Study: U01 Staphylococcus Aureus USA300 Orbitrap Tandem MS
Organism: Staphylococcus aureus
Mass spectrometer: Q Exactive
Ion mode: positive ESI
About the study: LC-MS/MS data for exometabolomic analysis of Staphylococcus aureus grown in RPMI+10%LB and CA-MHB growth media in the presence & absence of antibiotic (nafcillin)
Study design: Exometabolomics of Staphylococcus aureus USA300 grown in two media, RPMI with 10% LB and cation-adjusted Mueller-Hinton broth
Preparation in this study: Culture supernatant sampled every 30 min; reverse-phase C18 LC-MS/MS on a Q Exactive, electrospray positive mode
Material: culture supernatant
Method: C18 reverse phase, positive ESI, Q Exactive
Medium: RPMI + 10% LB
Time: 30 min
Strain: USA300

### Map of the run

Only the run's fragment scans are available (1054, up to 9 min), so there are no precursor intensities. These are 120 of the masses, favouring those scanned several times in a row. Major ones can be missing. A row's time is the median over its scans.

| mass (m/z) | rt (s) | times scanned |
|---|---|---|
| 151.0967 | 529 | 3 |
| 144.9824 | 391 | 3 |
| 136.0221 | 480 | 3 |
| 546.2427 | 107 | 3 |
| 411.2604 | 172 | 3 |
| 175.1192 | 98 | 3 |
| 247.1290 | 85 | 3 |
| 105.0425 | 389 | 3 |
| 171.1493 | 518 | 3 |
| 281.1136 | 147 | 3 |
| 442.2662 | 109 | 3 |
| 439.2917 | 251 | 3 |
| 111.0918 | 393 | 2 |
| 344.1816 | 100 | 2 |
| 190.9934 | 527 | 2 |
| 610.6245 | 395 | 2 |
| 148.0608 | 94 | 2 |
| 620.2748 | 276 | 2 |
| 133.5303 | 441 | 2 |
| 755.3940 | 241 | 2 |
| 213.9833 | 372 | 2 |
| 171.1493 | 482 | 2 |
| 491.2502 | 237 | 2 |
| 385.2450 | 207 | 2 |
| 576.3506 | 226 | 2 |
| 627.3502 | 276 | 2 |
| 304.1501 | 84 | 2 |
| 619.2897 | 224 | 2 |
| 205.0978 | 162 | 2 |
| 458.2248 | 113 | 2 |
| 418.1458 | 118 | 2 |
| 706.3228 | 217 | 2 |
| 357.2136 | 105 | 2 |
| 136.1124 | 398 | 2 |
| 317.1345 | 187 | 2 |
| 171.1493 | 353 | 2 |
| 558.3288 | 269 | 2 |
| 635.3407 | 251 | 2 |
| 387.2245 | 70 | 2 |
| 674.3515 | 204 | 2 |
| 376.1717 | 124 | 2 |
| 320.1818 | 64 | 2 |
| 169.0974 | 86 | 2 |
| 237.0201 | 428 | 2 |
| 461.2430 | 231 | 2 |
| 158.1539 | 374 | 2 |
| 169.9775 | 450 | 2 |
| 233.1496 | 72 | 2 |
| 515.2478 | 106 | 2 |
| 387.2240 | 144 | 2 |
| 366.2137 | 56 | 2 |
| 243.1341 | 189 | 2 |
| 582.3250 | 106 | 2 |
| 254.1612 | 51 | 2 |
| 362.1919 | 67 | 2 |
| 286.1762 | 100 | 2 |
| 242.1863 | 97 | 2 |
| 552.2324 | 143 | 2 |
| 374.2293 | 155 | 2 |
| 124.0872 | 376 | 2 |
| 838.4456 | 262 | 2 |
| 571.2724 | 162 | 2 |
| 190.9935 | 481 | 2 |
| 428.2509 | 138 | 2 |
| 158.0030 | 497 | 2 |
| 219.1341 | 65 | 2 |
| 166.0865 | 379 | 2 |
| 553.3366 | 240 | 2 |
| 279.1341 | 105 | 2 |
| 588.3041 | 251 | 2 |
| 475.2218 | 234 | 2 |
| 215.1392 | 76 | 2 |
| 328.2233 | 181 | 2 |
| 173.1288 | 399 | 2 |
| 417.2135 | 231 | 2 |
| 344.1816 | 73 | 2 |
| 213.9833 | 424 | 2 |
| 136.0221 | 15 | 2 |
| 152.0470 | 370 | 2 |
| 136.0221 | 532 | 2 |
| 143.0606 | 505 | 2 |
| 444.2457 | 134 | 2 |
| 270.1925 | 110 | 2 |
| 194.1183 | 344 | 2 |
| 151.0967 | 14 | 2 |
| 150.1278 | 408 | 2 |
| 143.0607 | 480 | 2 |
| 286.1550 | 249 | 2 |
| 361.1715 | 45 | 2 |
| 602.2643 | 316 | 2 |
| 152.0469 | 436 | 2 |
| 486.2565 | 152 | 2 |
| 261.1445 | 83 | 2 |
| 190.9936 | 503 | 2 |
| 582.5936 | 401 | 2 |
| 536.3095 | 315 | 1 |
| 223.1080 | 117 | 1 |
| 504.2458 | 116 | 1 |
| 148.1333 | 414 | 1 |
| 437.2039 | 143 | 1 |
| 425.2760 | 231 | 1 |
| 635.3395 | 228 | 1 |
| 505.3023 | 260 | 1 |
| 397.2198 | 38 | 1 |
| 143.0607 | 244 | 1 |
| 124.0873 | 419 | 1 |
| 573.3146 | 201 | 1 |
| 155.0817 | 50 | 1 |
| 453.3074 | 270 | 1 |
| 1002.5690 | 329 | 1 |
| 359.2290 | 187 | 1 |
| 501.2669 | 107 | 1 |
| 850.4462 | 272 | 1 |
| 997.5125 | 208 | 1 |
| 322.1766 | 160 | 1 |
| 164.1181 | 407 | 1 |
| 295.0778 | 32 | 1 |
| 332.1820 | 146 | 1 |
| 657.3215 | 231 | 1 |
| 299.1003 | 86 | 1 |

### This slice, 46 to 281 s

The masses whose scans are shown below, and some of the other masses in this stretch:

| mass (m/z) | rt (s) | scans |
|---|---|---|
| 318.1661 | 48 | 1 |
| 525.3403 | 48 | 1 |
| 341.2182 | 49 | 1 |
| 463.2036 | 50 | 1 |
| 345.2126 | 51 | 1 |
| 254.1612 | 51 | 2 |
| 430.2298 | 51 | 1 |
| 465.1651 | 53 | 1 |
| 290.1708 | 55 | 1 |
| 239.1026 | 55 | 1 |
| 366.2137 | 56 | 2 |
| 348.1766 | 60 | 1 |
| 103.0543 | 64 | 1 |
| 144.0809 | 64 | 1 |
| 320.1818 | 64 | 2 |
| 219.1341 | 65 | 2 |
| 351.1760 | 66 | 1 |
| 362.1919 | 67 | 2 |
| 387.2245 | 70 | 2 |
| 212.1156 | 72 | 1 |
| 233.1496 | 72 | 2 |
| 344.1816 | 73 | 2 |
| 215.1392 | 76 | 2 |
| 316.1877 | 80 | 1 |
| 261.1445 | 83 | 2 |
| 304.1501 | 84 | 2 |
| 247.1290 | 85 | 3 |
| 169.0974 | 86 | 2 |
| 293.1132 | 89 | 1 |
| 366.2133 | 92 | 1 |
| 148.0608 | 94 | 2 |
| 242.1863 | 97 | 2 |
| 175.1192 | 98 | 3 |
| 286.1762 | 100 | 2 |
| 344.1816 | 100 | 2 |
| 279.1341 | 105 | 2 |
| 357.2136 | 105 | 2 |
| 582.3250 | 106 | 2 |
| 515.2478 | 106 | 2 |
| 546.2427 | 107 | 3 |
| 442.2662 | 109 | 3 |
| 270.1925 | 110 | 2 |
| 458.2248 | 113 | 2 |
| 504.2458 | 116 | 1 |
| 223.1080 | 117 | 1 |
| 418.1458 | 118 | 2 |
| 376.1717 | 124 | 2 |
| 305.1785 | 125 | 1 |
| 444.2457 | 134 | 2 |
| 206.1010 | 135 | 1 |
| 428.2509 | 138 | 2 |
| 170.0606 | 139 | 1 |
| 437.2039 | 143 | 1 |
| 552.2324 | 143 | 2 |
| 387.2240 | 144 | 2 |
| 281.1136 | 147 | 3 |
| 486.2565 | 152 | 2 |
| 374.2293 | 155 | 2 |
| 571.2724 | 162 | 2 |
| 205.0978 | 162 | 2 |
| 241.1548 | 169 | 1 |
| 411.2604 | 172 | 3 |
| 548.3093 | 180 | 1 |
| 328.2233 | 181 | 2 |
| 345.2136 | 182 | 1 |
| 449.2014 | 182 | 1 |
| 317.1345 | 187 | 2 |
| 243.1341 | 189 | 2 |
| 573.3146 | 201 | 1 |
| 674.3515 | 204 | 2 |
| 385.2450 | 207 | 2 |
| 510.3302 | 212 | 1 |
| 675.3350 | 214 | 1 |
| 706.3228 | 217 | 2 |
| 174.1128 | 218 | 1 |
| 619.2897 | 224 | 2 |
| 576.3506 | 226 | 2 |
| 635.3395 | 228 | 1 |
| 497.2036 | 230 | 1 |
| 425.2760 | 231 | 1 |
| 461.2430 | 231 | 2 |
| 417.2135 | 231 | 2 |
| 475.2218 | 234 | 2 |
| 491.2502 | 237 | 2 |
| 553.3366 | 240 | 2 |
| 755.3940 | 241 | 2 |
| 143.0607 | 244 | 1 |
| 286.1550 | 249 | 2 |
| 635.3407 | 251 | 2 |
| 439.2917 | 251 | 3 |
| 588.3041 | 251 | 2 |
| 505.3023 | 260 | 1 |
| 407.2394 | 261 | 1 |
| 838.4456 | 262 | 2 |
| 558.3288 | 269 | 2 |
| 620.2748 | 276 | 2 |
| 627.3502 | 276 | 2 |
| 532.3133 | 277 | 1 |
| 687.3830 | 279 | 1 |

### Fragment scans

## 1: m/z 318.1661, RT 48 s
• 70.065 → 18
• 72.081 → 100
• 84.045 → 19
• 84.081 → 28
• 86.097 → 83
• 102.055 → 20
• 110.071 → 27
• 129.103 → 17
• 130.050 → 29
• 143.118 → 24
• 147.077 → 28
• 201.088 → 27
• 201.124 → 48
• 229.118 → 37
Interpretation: C13H24N3O6+; most likely C13H23N3O6 as [M+H]+. No structure assigned.
Peaks: 70.065: C4H8N+; 72.081: C4H10N+; 84.045: C4H6NO+; 84.081: C5H10N+; 86.097: C5H12N+; 102.055: C4H8NO2+; 110.071: C5H8N3+; 129.103: C6H13N2O+ (loss of C7H11NO5); 130.050: C5H8NO3+ (loss of C8H16N2O3); 143.118: C7H15N2O+ (loss of C6H9NO5); 147.077: C5H11N2O3+ (loss of C8H13NO3); 201.088: C8H13N2O4+ (loss of C5H11NO2); 201.124: C9H17N2O3+ (loss of C4H7NO3); 229.118: C10H17N2O4+ (loss of C3H7NO2)

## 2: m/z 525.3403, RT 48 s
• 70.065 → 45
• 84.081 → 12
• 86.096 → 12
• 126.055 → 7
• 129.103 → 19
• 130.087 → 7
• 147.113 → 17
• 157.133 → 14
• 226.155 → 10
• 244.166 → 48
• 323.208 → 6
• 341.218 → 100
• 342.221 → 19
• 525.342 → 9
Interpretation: C25H45N6O6+; most likely C25H44N6O6 as [M+H]+. No structure assigned. Class: Polypeptides.
Peaks: 70.065: C4H8N+; 84.081: C5H10N+; 86.096: C5H12N+; 126.055: C6H8NO2+; 129.103: C6H13N2O+; 130.087: C6H12NO2+; 147.113: C6H15N2O2+; 157.133: C8H17N2O+; 226.155: C11H20N3O2+; 244.166: C11H22N3O3+; 323.208: C16H27N4O3+; 341.218: C16H29N4O4+ (loss of C9H16N2O2); 525.342: C25H45N6O6+ (precursor)
Candidates for C25H44N6O6 [M+H]+, with the chance of each: CCC(C)C(NC(=O)C(C)N)C(=O)N1CCCC1C(=O)N1CCCC1C(=O)NC(CCCCN)C(=O)O (in silico) (0.15); CC(C)CC(NC(=O)C(C)N)C(=O)N1CCCC1C(=O)N1CCCC1C(=O)NC(CCCCN)C(=O)O (in silico) (0.09); not listed (0.76)

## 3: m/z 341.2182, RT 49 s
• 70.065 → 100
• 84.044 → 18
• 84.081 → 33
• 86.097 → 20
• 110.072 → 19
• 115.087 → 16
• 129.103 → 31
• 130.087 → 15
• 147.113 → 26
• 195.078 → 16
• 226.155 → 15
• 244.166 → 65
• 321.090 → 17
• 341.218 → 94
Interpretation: Level 3: C16H28N4O4 | [M+H]+ | prolylprolyllysine or isomer | NCCCCC(NC(=O)C1CCCN1C(=O)C1CCCN1)C(=O)O. Belongs to Organic Polymers / Polypeptides.
Peaks: 70.065: C4H8N+; 84.044: C4H6NO+; 84.081: C5H10N+; 86.097: C5H12N+; 110.072: C5H8N3+; 129.103: C6H13N2O+; 130.087: C6H12NO2+; 147.113: C6H15N2O2+ (loss of C10H14N2O2); 226.155: C11H20N3O2+ (loss of C5H9NO2); 244.166: C11H22N3O3+ (loss of C5H7NO); 341.218: C16H29N4O4+ (precursor)

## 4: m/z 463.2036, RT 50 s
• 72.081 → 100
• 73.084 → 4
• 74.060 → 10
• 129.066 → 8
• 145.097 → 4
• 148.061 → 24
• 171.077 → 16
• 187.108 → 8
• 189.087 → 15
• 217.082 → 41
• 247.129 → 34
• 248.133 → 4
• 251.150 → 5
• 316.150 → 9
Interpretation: C18H31N4O10+; most likely C18H30N4O10 as [M+H]+. No structure assigned. Class: Polypeptides.
Peaks: 72.081: C4H10N+; 74.060: C3H8NO+; 129.066: C5H9N2O2+; 148.061: C5H10NO4+; 171.077: C7H11N2O3+; 187.108: C8H15N2O3+; 189.087: C7H13N2O4+; 217.082: C8H13N2O5+; 247.129: C10H19N2O5+; 251.150: C12H19N4O2+; 316.150: C13H22N3O6+ (loss of C5H9NO4)
Candidates for C18H30N4O10 [M+H]+, with the chance of each: CC(C)C(NC(=O)C(CC(=O)O)NC(=O)C(N)C(C)O)C(=O)NC(CCC(=O)O)C(=O)O (in silico) (0.21); not listed (0.79)

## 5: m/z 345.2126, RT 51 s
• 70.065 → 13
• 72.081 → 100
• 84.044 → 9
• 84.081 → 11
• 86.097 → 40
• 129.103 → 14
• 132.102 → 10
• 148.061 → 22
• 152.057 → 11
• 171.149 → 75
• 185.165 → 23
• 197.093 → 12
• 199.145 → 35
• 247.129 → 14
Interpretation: C15H29N4O5+; most likely C15H28N4O5 as [M+H]+. No structure assigned.
Peaks: 70.065: C4H8N+; 72.081: C4H10N+; 84.044: C4H6NO+; 84.081: C5H10N+; 86.097: C5H12N+; 129.103: C6H13N2O+; 132.102: C6H14NO2+; 148.061: C5H10NO4+ (loss of C10H19N3O); 171.149: C9H19N2O+ (loss of C6H10N2O4); 185.165: C10H21N2O+ (loss of C5H8N2O4); 197.093: C9H13N2O3+ (loss of C6H16N2O2); 199.145: C10H19N2O2+ (loss of C5H10N2O3); 247.129: C10H19N2O5+ (loss of C5H10N2)

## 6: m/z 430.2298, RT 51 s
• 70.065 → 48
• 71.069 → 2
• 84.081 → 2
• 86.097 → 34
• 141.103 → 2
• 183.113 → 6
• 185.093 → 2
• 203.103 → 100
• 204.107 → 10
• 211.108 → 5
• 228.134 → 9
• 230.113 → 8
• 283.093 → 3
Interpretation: C18H32N5O7+; most likely C18H31N5O7 as [M+H]+. No structure assigned. Class: Polypeptides.
Peaks: 70.065: C4H8N+; 86.097: C5H12N+; 183.113: C9H15N2O2+; 203.103: C8H15N2O4+; 211.108: C10H15N2O3+; 228.134: C10H18N3O3+; 230.113: C9H16N3O4+
Candidates for C18H31N5O7 [M+H]+, with the chance of each: CCC(C)C(N)C(=O)NC(CC(N)=O)C(=O)N1CCCC1C(=O)NC(CO)C(=O)O (in silico) (0.14); not listed (0.86)

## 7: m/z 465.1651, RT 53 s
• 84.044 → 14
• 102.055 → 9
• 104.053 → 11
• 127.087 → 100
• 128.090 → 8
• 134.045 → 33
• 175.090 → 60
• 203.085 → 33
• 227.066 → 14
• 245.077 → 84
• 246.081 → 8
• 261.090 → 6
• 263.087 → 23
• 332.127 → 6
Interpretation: C17H29N4O9S+; most likely C17H28N4O9S as [M+H]+. No structure assigned. Class: Polypeptides.
Peaks: 84.044: C4H6NO+; 102.055: C4H8NO2+; 104.053: C4H10NS+; 127.087: C6H11N2O+; 134.045: C4H8NO4+; 175.090: C7H15N2OS+; 227.066: C9H11N2O5+; 245.077: C9H13N2O6+; 261.090: C10H17N2O4S+; 263.087: C9H15N2O7+; 332.127: C13H22N3O5S+ (loss of C4H7NO4)
Candidates for C17H28N4O9S [M+H]+, with the chance of each: CSCCC(NC(=O)C(C)N)C(=O)NC(CCC(=O)O)C(=O)NC(CC(=O)O)C(=O)O (in silico) (0.18); not listed (0.82)

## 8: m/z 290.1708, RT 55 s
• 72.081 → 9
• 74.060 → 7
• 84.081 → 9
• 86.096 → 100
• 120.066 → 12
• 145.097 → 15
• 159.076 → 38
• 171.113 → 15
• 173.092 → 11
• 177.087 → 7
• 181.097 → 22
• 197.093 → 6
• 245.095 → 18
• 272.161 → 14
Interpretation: C12H24N3O5+; most likely C12H23N3O5 as [M+H]+. No structure assigned.
Peaks: 72.081: C4H10N+; 74.060: C3H8NO+; 84.081: C5H10N+; 86.096: C5H12N+; 120.066: C4H10NO3+ (loss of C8H14N2O2); 145.097: C6H13N2O2+ (loss of C6H11NO3); 159.076: C6H11N2O3+ (loss of C6H13NO2); 171.113: C8H15N2O2+ (loss of C4H9NO3); 173.092: C7H13N2O3+ (loss of C5H11NO2); 177.087: C6H13N2O4+ (loss of C6H11NO); 181.097: C9H13N2O2+; 197.093: C9H13N2O3+; 272.161: C12H22N3O4+ (loss of H2O)

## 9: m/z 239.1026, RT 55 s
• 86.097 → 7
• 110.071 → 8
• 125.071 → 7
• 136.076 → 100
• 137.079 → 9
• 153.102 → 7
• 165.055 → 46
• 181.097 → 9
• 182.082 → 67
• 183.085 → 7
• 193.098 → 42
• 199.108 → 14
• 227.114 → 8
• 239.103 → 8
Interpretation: Level 2: Gly-Tyr | C11H14N2O4 | [M+H]+ | NCC(=O)NC(Cc1ccc(O)cc1)C(=O)O. (Carboxylic acids and derivatives).
Peaks: 86.097: C5H12N+ (loss of C6H3NO4); 136.076: C8H10NO+ tyrosine immonium; 165.055: C9H9O3+ (*C(Cc1ccc(O)cc1)C(=O)O); 182.082: C9H12NO3+ (*NC(Cc1ccc(O)cc1)C(=O)O); 193.098: C10H13N2O2+ (loss of CH2O2); 239.103: C11H15N2O4+ (precursor)

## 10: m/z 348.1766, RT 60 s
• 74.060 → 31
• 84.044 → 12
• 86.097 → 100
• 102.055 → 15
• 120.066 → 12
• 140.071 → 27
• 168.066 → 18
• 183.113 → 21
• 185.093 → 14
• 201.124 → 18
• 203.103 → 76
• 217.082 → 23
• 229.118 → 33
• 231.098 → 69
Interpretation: C14H26N3O7+; most likely C14H25N3O7 as [M+H]+. No structure assigned.
Peaks: 74.060: C3H8NO+; 84.044: C4H6NO+; 86.097: C5H12N+; 102.055: C4H8NO2+; 120.066: C4H10NO3+; 140.071: C7H10NO2+; 168.066: C8H10NO3+ (loss of C6H16N2O4); 183.113: C9H15N2O2+ (loss of C5H11NO5); 185.093: C8H13N2O3+ (loss of C6H13NO4); 201.124: C9H17N2O3+ (loss of C5H9NO4); 203.103: C8H15N2O4+ (loss of C6H11NO3); 217.082: C8H13N2O5+ (loss of C6H13NO2); 229.118: C10H17N2O4+ (loss of C4H9NO3); 231.098: C9H15N2O5+ (loss of C5H11NO2)
Candidates for C14H25N3O7 [M+H]+, with the chance of each: Thr-Glu-Val, CC(C)C(NC(=O)C(CCC(=O)O)NC(=O)C(N)C(C)O)C(=O)O (0.16); Ile-Asp-Thr, CCC(C)C(N)C(=O)NC(CC(=O)O)C(=O)NC(C(=O)O)C(C)O (0.03); not listed (0.81)

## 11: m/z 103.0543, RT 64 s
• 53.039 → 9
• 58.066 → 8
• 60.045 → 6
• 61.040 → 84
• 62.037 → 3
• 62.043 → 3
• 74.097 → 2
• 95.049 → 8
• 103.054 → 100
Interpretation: Tentative composition C8H7+. Another ion of the same compound would help confirm this.

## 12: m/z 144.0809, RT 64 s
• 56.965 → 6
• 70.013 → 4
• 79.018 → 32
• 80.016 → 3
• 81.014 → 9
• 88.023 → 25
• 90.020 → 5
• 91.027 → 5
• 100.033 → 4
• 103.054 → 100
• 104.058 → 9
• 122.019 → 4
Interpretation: Tentative composition C10H10N+. Possibly formed in the source.
Peaks: 103.054: C8H7+ (loss of C2H3N)

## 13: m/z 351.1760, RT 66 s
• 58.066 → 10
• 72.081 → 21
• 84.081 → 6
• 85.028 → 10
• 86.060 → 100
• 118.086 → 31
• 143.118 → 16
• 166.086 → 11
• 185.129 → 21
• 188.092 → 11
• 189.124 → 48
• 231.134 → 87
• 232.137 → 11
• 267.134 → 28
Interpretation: C14H27N2O8+; most likely C14H26N2O8 as [M+H]+. No structure assigned. Class: Carboxylic acids and derivatives.
Peaks: 58.066: C3H8N+; 72.081: C4H10N+; 84.081: C5H10N+; 85.028: C4H5O2+; 86.060: C4H8NO+; 118.086: C5H12NO2+; 143.118: C7H15N2O+; 166.086: C9H12NO2+; 185.129: C9H17N2O2+ (loss of C5H10O6); 188.092: C8H14NO4+ (loss of C6H13NO4); 189.124: C8H17N2O3+ (loss of C6H10O5); 231.134: C10H19N2O4+ (loss of C4H8O4); 267.134: C13H19N2O4+

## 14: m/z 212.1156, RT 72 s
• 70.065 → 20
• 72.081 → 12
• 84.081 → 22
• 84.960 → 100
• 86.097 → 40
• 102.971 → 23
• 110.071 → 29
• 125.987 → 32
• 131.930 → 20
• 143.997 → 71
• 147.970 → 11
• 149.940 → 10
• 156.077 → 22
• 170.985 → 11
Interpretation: Fragments with one fitting formula: 156.077 C6H10N3O2+, 110.071 C5H8N3+, 86.097 C5H12N+, 84.081 C5H10N+, 72.081 C4H10N+, 70.065 C4H8N+. Often a marker: 110.071 (histidine immonium), 86.097 (leucine or isoleucine immonium), 84.081 (lysine or pipecolate immonium); isomers are possible. No formula scored well. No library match.

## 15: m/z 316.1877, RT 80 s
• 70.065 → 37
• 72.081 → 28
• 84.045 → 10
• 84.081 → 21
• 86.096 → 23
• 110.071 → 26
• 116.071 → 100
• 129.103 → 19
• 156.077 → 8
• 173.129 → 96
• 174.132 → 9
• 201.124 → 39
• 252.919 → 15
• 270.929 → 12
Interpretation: Tentatively Thr-Val-Pro, CC(C)C(NC(=O)C(N)C(C)O)C(=O)N1CCCC1C(=O)O or a related isomer (C14H25N3O5, [M+H]+). Class: Carboxylic acids and derivatives.
Peaks: 70.065: C4H8N+; 72.081: C4H10N+; 84.045: C4H6NO+; 84.081: C5H10N+; 86.096: C5H12N+; 110.071: C5H8N3+; 116.071: C5H10NO2+; 129.103: C6H13N2O+ (loss of C8H13NO4); 156.077: C6H10N3O2+ (loss of C8H16O3); 173.129: C8H17N2O2+ (loss of C6H9NO3); 201.124: C9H17N2O3+ (loss of C5H9NO2)
Candidates for C14H25N3O5 [M+H]+, with the chance of each: Thr-Val-Pro, CC(C)C(NC(=O)C(N)C(C)O)C(=O)N1CCCC1C(=O)O (0.24); Val-Thr-Pro, CC(C)C(N)C(=O)NC(C(=O)N1CCCC1C(=O)O)C(C)O (0.09); not listed (0.67)

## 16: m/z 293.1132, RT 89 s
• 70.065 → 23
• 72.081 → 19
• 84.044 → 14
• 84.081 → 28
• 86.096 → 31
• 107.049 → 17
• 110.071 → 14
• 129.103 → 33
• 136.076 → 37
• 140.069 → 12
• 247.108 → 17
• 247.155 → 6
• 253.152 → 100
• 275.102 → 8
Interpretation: Tentative composition C14H17N2O5+. Class: Carboxylic acids and derivatives.
Peaks: 70.065: C4H8N+; 72.081: C4H10N+; 84.044: C4H6NO+; 84.081: C5H10N+; 86.096: C5H12N+; 107.049: C7H7O+ (loss of C7H10N2O4); 129.103: C6H13N2O+ (loss of C8H4O4); 136.076: C8H10NO+ (loss of C6H7NO4); 247.108: C13H15N2O3+ (loss of CH2O2); 275.102: C14H15N2O4+ (loss of H2O)

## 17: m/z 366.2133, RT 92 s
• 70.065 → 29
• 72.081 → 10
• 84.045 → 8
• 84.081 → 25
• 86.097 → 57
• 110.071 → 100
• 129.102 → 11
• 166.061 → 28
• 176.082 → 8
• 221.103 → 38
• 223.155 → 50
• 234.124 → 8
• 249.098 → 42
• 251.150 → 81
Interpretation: Tentatively CC(C)CC(N)C(=O)NC(Cc1cnc[nH]1)C(=O)N1CCCC1C(=O)O or a related isomer (C17H27N5O4, [M+H]+).
Peaks: 70.065: C4H8N+; 72.081: C4H10N+; 84.045: C4H6NO+; 84.081: C5H10N+; 86.097: C5H12N+; 110.071: C5H8N3+; 129.102: C6H13N2O+; 166.061: C7H8N3O2+; 176.082: C9H10N3O+ (loss of C8H18N2O3); 221.103: C10H13N4O2+ (loss of C7H15NO2); 223.155: C11H19N4O+ (loss of C6H9NO3); 234.124: C12H16N3O2+ (loss of C5H12N2O2); 249.098: C11H13N4O3+ (loss of C6H15NO); 251.150: C12H19N4O2+ (loss of C5H9NO2)
Candidates for C17H27N5O4 [M+H]+, with the chance of each: CC(C)CC(N)C(=O)NC(Cc1cnc[nH]1)C(=O)N1CCCC1C(=O)O (0.04); CC(C)CC(NC(=O)C(N)Cc1cnc[nH]1)C(=O)N1CCCC1C(=O)O (0.04); CCC(C)C(NC(=O)C(N)Cc1cnc[nH]1)C(=O)N1CCCC1C(=O)O (0.04); not listed (0.88)

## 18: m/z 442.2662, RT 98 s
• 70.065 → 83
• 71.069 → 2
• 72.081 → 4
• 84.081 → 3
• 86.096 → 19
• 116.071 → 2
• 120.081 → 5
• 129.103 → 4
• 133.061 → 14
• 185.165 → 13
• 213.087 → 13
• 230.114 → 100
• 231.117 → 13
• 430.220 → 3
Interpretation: C20H36N5O6+; most likely C20H35N5O6 as [M+H]+. No structure assigned.
Peaks: 70.065: C4H8N+; 72.081: C4H10N+; 86.096: C5H12N+; 120.081: C8H10N+; 129.103: C6H13N2O+; 133.061: C4H9N2O3+; 185.165: C10H21N2O+; 213.087: C9H13N2O4+; 230.114: C9H16N3O4+
Candidates for C20H35N5O6 [M+H]+, with the chance of each: CC(C)CC(N)C(=O)NC(C(=O)N1CCCC1C(=O)NC(CC(N)=O)C(=O)O)C(C)C (in silico) (0.07); CCC(C)C(N)C(=O)NC(C(=O)N1CCCC1C(=O)NC(CC(N)=O)C(=O)O)C(C)C (in silico) (0.04); not listed (0.89)

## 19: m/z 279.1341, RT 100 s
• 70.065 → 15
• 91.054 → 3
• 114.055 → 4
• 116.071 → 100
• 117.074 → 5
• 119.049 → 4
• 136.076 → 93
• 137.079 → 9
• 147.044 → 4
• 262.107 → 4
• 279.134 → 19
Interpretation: [M+H]+, C14H18N2O4, NC(Cc1ccc(O)cc1)C(=O)N1CCCC1C(=O)O, tyrosyl-proline [level 2]. Belongs to Carboxylic acids and derivatives.
Peaks: 70.065: C4H8N+ pyrrolinium (proline/pyrrolidine immonium); 91.054: C7H7+ benzyl/tropylium; 114.055: C5H8NO2+ (*N1CCCC1C(=O)O); 116.071: C5H10NO2+ (*N1CCCC1C(=O)O); 119.049: C8H7O+ (loss of C6H12N2O3); 136.076: C8H10NO+ tyrosine immonium; 147.044: C9H7O2+ (loss of C5H12N2O2); 262.107: C14H16NO4+ (loss of NH3); 279.134: C14H19N2O4+ (precursor)

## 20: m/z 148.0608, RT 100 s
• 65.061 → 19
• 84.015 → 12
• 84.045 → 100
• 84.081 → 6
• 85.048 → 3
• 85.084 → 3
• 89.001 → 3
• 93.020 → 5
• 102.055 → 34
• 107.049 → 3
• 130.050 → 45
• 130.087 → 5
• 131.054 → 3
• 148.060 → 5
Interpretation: Putatively glutamic acid (C5H9NO4, [M+H]+): NC(CCC(=O)O)C(=O)O. (Organic acids and derivatives / Carboxylic acids and derivatives).
Peaks: 84.045: C4H6NO+ (loss of CH2O2 + H2O); 102.055: C4H8NO2+ (loss of CH2O2); 130.050: C5H8NO3+ (loss of H2O); 148.060: C5H10NO4+ (precursor)

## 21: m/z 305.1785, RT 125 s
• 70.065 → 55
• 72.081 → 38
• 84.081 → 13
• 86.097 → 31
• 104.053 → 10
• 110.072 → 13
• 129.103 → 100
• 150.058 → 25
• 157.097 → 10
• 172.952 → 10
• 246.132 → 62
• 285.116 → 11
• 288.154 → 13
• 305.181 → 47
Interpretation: Fragments with one fitting formula: 110.072 C5H8N3+, 86.097 C5H12N+, 84.081 C5H10N+, 72.081 C4H10N+, 70.065 C4H8N+. Often a marker: 86.097 (leucine or isoleucine immonium), 70.065 (proline immonium); isomers are possible. No formula scored well. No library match.

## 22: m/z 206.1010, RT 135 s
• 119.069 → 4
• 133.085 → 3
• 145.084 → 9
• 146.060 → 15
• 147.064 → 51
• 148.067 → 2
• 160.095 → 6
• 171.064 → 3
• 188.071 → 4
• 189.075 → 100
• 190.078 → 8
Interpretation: Composition C11H13N2O2+; not identified further. The selected precursor is its M+1 isotope peak.

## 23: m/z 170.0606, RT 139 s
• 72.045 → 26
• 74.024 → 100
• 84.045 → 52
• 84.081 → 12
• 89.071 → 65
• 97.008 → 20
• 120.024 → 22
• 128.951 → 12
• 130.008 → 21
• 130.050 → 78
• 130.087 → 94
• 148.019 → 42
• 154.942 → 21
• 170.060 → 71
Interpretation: Tentative composition C11H8NO+. Possibly formed in the source. Some main peaks are unassigned, so the spectrum may be mixed.

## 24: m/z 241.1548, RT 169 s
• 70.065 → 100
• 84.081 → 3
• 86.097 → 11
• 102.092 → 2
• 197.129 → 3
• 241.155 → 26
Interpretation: C12H21N2O3+; most likely C12H20N2O3 as [M+H]+. No structure assigned. Class: Carboxylic acids and derivatives.
Peaks: 70.065: C4H8N+ (loss of C8H13NO3); 86.097: C5H12N+ (loss of C7H9NO3); 241.155: C12H21N2O3+ (precursor)
Candidates for C12H20N2O3 [M+H]+, with the chance of each: O=C(NC1(C(=O)O)CCCCC1)C1CCCN1 (0.41); not listed (0.59)

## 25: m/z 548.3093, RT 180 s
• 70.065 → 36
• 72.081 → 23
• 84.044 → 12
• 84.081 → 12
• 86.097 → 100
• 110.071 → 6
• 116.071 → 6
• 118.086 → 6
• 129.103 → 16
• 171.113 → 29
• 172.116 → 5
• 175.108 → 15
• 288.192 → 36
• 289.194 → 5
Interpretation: Fragments with one fitting formula: 171.113 C8H15N2O2+, 129.103 C6H13N2O+, 118.086 C5H12NO2+, 116.071 C5H10NO2+, 110.071 C5H8N3+, 86.097 C5H12N+, 84.081 C5H10N+, 84.044 C4H6NO+, 72.081 C4H10N+, 70.065 C4H8N+. Often a marker: 86.097 (leucine or isoleucine immonium), 70.065 (proline immonium); isomers are possible. Tentative formulas, best first: C27H42N5O7+, score 0.14. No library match.

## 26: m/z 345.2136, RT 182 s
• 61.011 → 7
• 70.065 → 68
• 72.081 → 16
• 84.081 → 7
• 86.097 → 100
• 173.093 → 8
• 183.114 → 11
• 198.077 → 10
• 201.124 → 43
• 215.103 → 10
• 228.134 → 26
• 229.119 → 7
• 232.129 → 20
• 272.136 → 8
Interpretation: Tentatively Ile-Asn-Val, CCC(C)C(N)C(=O)NC(CC(N)=O)C(=O)NC(C(=O)O)C(C)C or a related isomer (C15H28N4O5, [M+H]+). Class: Polypeptides.
Peaks: 70.065: C4H8N+; 72.081: C4H10N+; 84.081: C5H10N+; 86.097: C5H12N+; 173.093: C7H13N2O3+ (loss of C8H16N2O2); 183.114: C9H15N2O2+ (loss of C6H14N2O3); 198.077: C9H12NO4+ (loss of C6H17N3O); 201.124: C9H17N2O3+ (loss of C6H12N2O2); 215.103: C9H15N2O4+ (loss of C6H14N2O); 228.134: C10H18N3O3+ (loss of C5H11NO2); 229.119: C10H17N2O4+ (loss of C5H12N2O); 232.129: C9H18N3O4+ (loss of C6H11NO)
Candidates for C15H28N4O5 [M+H]+, with the chance of each: Ile-Asn-Val, CCC(C)C(N)C(=O)NC(CC(N)=O)C(=O)NC(C(=O)O)C(C)C (0.38); Leu-Asn-Val, CC(C)CC(N)C(=O)NC(CC(N)=O)C(=O)NC(C(=O)O)C(C)C (0.07); not listed (0.55)

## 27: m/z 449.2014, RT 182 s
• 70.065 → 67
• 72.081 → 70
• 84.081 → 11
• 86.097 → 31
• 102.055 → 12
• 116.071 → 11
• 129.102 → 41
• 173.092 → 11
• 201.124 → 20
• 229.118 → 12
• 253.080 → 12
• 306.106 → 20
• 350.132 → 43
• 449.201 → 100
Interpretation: Fragments with one fitting formula: 173.092 C7H13N2O3+, 129.102 C6H13N2O+, 116.071 C5H10NO2+, 102.055 C4H8NO2+, 86.097 C5H12N+, 84.081 C5H10N+, 72.081 C4H10N+, 70.065 C4H8N+. Often a marker: 86.097 (leucine or isoleucine immonium), 84.081 (lysine or pipecolate immonium), 70.065 (proline immonium); isomers are possible. No formula scored well. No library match.

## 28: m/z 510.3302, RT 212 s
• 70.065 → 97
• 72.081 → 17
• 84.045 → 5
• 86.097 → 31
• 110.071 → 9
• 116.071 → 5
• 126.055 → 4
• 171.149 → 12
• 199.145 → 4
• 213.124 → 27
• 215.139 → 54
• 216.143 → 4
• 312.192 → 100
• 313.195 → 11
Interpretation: Fragments with one fitting formula: 171.149 C9H19N2O+, 116.071 C5H10NO2+, 110.071 C5H8N3+, 86.097 C5H12N+, 84.045 C4H6NO+, 72.081 C4H10N+, 70.065 C4H8N+. Often a marker: 86.097 (leucine or isoleucine immonium), 70.065 (proline immonium); isomers are possible. No formula scored well. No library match.

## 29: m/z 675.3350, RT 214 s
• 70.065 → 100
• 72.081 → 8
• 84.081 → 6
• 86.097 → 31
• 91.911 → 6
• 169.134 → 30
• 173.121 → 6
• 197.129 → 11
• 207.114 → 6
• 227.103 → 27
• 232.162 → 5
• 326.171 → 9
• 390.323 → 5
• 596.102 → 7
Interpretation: Tentative composition C32H47N6O10+.
Peaks: 70.065: C4H8N+; 72.081: C4H10N+; 84.081: C5H10N+; 86.097: C5H12N+; 169.134: C9H17N2O+; 197.129: C10H17N2O2+; 207.114: C11H15N2O2+; 227.103: C10H15N2O4+; 326.171: C15H24N3O5+
Candidates for C32H46N6O10 [M+H]+, with the chance of each: CC(NC(=O)C1CCCN1C(=O)C(CCC(=O)O)NC(=O)C(N)C(C)C)C(=O)N1CCCC1C(=O)NC(Cc1ccc(O)cc1)C(=O)O (0.11); not listed (0.89)

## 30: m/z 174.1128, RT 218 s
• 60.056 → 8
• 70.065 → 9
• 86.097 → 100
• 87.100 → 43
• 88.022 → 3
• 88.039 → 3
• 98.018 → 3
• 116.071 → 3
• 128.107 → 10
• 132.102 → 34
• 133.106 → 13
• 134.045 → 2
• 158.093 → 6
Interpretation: Precursor loses C2H2O to 132.102, CH2O2 to 128.107. Fragments with one fitting formula: 158.093 C6H12N3O2+, 132.102 C6H14NO2+, 128.107 C7H14NO+, 86.097 C5H12N+, 70.065 C4H8N+. Often a marker: 86.097 (leucine or isoleucine immonium); isomers are possible. No formula scored well. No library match.

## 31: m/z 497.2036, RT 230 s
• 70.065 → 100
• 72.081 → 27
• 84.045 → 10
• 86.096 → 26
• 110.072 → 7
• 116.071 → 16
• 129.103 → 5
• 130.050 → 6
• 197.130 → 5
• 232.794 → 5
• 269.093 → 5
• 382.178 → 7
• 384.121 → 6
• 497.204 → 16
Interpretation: C20H34N4NaO7S+; most likely C20H34N4O7S as [M+Na]+. No structure assigned.
Peaks: 70.065: C4H8N+; 72.081: C4H10N+; 84.045: C4H6NO+; 86.096: C5H12N+; 110.072: C5H8N3+; 116.071: C5H10NO2+; 129.103: C6H13N2O+; 130.050: C5H8NO3+; 382.178: C16H29N3NaO4S+ (loss of C4H5NO3); 384.121: C14H23N3NaO6S+ (loss of C6H11NO); 497.204: C20H34N4NaO7S+ (precursor)

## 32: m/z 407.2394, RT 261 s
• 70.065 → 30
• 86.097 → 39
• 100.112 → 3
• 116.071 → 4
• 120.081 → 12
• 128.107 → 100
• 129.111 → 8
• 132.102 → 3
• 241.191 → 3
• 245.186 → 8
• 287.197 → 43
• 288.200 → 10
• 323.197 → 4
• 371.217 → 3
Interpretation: Fragments with one fitting formula: 128.107 C7H14NO+, 120.081 C8H10N+, 86.097 C5H12N+, 70.065 C4H8N+. Often a marker: 86.097 (leucine or isoleucine immonium), 70.065 (proline immonium); isomers are possible. Tentative formulas, best first: C18H35N2O8+, score 0.41. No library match.

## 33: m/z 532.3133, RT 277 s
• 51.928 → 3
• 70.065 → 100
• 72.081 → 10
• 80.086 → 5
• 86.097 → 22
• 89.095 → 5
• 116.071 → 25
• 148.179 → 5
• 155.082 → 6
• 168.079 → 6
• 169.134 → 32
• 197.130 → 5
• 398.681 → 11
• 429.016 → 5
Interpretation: Tentative composition C27H42N5O6+. Another ion of the same compound would help confirm this.
Peaks: 70.065: C4H8N+; 72.081: C4H10N+; 86.097: C5H12N+; 116.071: C5H10NO2+; 155.082: C7H11N2O2+; 169.134: C9H17N2O+

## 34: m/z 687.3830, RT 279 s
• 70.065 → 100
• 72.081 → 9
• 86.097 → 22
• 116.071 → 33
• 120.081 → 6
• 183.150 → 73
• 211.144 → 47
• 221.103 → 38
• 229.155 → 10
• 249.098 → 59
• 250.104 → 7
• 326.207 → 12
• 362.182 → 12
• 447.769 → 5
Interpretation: C33H51N8O8+; most likely C33H50N8O8 as [M+H]+. No structure assigned. Class: Polypeptides.
Peaks: 70.065: C4H8N+; 72.081: C4H10N+; 86.097: C5H12N+; 116.071: C5H10NO2+; 120.081: C8H10N+; 183.150: C10H19N2O+; 211.144: C11H19N2O2+; 229.155: C11H21N2O3+; 249.098: C11H13N4O3+; 326.207: C16H28N3O4+

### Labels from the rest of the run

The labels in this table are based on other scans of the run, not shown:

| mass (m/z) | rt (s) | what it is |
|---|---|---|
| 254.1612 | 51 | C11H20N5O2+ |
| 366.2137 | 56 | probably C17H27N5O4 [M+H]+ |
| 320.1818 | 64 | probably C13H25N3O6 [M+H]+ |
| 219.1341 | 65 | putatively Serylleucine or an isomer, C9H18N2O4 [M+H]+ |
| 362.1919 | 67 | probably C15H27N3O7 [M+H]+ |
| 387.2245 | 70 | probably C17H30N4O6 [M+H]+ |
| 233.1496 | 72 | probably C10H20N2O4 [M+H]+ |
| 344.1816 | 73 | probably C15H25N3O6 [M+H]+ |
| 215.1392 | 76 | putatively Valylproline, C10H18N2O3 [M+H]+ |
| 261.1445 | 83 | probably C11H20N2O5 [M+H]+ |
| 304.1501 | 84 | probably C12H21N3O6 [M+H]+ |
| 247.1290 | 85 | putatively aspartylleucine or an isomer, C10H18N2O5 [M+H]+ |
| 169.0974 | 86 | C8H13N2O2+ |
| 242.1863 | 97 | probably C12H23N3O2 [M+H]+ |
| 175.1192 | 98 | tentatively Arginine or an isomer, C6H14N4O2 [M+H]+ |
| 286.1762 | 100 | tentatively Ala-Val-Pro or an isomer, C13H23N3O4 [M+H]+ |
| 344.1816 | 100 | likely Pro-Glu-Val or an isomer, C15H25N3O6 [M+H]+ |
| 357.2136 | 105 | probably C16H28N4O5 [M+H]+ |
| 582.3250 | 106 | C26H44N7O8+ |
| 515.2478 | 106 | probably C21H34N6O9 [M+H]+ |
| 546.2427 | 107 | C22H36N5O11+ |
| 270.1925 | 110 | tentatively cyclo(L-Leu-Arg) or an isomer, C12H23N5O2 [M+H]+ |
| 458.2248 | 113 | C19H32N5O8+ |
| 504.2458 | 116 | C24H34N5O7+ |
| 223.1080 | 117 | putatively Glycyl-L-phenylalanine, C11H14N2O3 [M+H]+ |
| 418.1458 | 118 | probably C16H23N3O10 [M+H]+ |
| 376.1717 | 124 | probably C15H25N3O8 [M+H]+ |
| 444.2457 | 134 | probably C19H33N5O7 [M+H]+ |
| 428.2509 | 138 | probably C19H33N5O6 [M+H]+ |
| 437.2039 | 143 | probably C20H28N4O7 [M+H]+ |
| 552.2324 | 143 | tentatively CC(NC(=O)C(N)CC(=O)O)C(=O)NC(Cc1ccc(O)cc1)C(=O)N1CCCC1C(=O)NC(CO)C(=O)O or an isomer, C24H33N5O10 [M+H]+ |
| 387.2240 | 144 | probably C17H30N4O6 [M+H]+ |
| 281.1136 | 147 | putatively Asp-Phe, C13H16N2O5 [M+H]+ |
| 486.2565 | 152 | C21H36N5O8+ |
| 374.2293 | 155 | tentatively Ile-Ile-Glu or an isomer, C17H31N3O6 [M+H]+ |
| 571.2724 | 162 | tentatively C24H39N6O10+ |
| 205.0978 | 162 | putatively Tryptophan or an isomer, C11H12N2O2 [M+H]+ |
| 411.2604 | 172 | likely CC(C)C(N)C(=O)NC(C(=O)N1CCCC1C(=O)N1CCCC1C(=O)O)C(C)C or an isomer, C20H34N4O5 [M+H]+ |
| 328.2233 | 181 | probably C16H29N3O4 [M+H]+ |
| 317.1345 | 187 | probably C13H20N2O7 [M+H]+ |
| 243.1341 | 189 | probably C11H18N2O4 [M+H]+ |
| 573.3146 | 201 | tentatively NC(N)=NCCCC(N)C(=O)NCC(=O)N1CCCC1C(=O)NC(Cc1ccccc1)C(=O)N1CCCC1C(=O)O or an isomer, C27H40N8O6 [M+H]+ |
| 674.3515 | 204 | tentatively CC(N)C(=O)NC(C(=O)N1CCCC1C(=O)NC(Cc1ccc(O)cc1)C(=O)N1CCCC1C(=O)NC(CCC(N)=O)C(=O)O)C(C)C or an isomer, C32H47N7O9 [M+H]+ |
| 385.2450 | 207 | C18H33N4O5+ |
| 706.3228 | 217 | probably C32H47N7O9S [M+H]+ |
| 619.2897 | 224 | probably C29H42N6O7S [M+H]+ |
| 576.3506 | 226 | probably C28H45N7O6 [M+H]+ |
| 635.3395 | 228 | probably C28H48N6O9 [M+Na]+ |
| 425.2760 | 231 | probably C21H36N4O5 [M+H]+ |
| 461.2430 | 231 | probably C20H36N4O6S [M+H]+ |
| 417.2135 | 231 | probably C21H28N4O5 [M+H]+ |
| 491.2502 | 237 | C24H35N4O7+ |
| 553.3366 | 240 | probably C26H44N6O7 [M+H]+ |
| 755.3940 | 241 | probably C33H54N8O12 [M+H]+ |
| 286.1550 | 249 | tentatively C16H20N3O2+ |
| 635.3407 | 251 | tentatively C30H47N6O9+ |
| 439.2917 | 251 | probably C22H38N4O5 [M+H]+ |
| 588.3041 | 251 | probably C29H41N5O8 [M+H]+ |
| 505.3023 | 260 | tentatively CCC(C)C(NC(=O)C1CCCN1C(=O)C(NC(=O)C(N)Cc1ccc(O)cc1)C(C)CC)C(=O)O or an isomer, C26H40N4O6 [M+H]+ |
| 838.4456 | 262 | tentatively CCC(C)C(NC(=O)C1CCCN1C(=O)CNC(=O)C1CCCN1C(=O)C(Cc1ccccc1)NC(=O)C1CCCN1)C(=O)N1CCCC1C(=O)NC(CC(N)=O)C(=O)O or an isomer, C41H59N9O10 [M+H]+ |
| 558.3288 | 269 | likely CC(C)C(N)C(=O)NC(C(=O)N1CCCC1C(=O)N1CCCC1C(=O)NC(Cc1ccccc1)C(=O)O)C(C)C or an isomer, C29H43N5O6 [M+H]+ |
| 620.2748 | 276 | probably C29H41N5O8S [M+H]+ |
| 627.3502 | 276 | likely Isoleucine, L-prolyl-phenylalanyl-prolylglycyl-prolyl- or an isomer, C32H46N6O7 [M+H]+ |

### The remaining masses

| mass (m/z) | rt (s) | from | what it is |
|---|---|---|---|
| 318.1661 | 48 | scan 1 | probably C13H23N3O6 [M+H]+ |
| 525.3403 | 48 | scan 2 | probably C25H44N6O6 [M+H]+ |
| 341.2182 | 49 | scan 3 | tentatively prolylprolyllysine or an isomer, C16H28N4O4 [M+H]+ |
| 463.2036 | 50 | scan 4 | probably C18H30N4O10 [M+H]+ |
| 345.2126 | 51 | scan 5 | probably C15H28N4O5 [M+H]+ |
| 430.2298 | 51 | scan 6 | probably C18H31N5O7 [M+H]+ |
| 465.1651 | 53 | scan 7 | probably C17H28N4O9S [M+H]+ |
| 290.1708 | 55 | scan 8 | probably C12H23N3O5 [M+H]+ |
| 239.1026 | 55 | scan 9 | putatively Gly-Tyr, C11H14N2O4 [M+H]+ |
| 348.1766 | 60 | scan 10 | probably C14H25N3O7 [M+H]+ |
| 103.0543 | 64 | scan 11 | tentatively C8H7+ |
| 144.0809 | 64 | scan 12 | tentatively C10H10N+ |
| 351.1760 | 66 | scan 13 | probably C14H26N2O8 [M+H]+ |
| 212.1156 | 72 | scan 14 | not assigned |
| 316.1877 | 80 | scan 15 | tentatively Thr-Val-Pro or an isomer, C14H25N3O5 [M+H]+ |
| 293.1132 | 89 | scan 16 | tentatively C14H17N2O5+ |
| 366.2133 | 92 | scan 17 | tentatively CC(C)CC(N)C(=O)NC(Cc1cnc[nH]1)C(=O)N1CCCC1C(=O)O or an isomer, C17H27N5O4 [M+H]+ |
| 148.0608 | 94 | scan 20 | putatively glutamic acid, C5H9NO4 [M+H]+ |
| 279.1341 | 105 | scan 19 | putatively tyrosyl-proline, C14H18N2O4 [M+H]+ |
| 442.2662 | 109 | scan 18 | probably C20H35N5O6 [M+H]+ |
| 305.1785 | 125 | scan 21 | not assigned |
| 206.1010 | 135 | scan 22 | perhaps an isotope peak of C11H13N2O2+ |
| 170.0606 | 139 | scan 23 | tentatively C11H8NO+ (the spectrum may be mixed) |
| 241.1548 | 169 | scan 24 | probably C12H20N2O3 [M+H]+ |
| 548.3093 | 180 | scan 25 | not assigned |
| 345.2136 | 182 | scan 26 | tentatively Ile-Asn-Val or an isomer, C15H28N4O5 [M+H]+ |
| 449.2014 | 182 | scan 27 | not assigned |
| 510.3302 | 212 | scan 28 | not assigned |
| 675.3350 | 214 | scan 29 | tentatively C32H47N6O10+ |
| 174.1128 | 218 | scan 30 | not assigned |
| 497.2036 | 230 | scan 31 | probably C20H34N4O7S [M+Na]+ |
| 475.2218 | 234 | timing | probably [M+H]+ of the molecule that gives 497.2036 (C20H34N4O7S) |
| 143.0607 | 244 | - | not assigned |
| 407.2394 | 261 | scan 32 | not assigned |
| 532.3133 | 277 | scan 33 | tentatively C27H42N5O6+ |
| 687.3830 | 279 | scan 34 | probably C33H50N8O8 [M+H]+ |

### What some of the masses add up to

- At 230 s, 2 masses probably come from one molecule, C20H34N4O7S: 497.2036 [M+Na]+ and 475.2218 [M+H]+.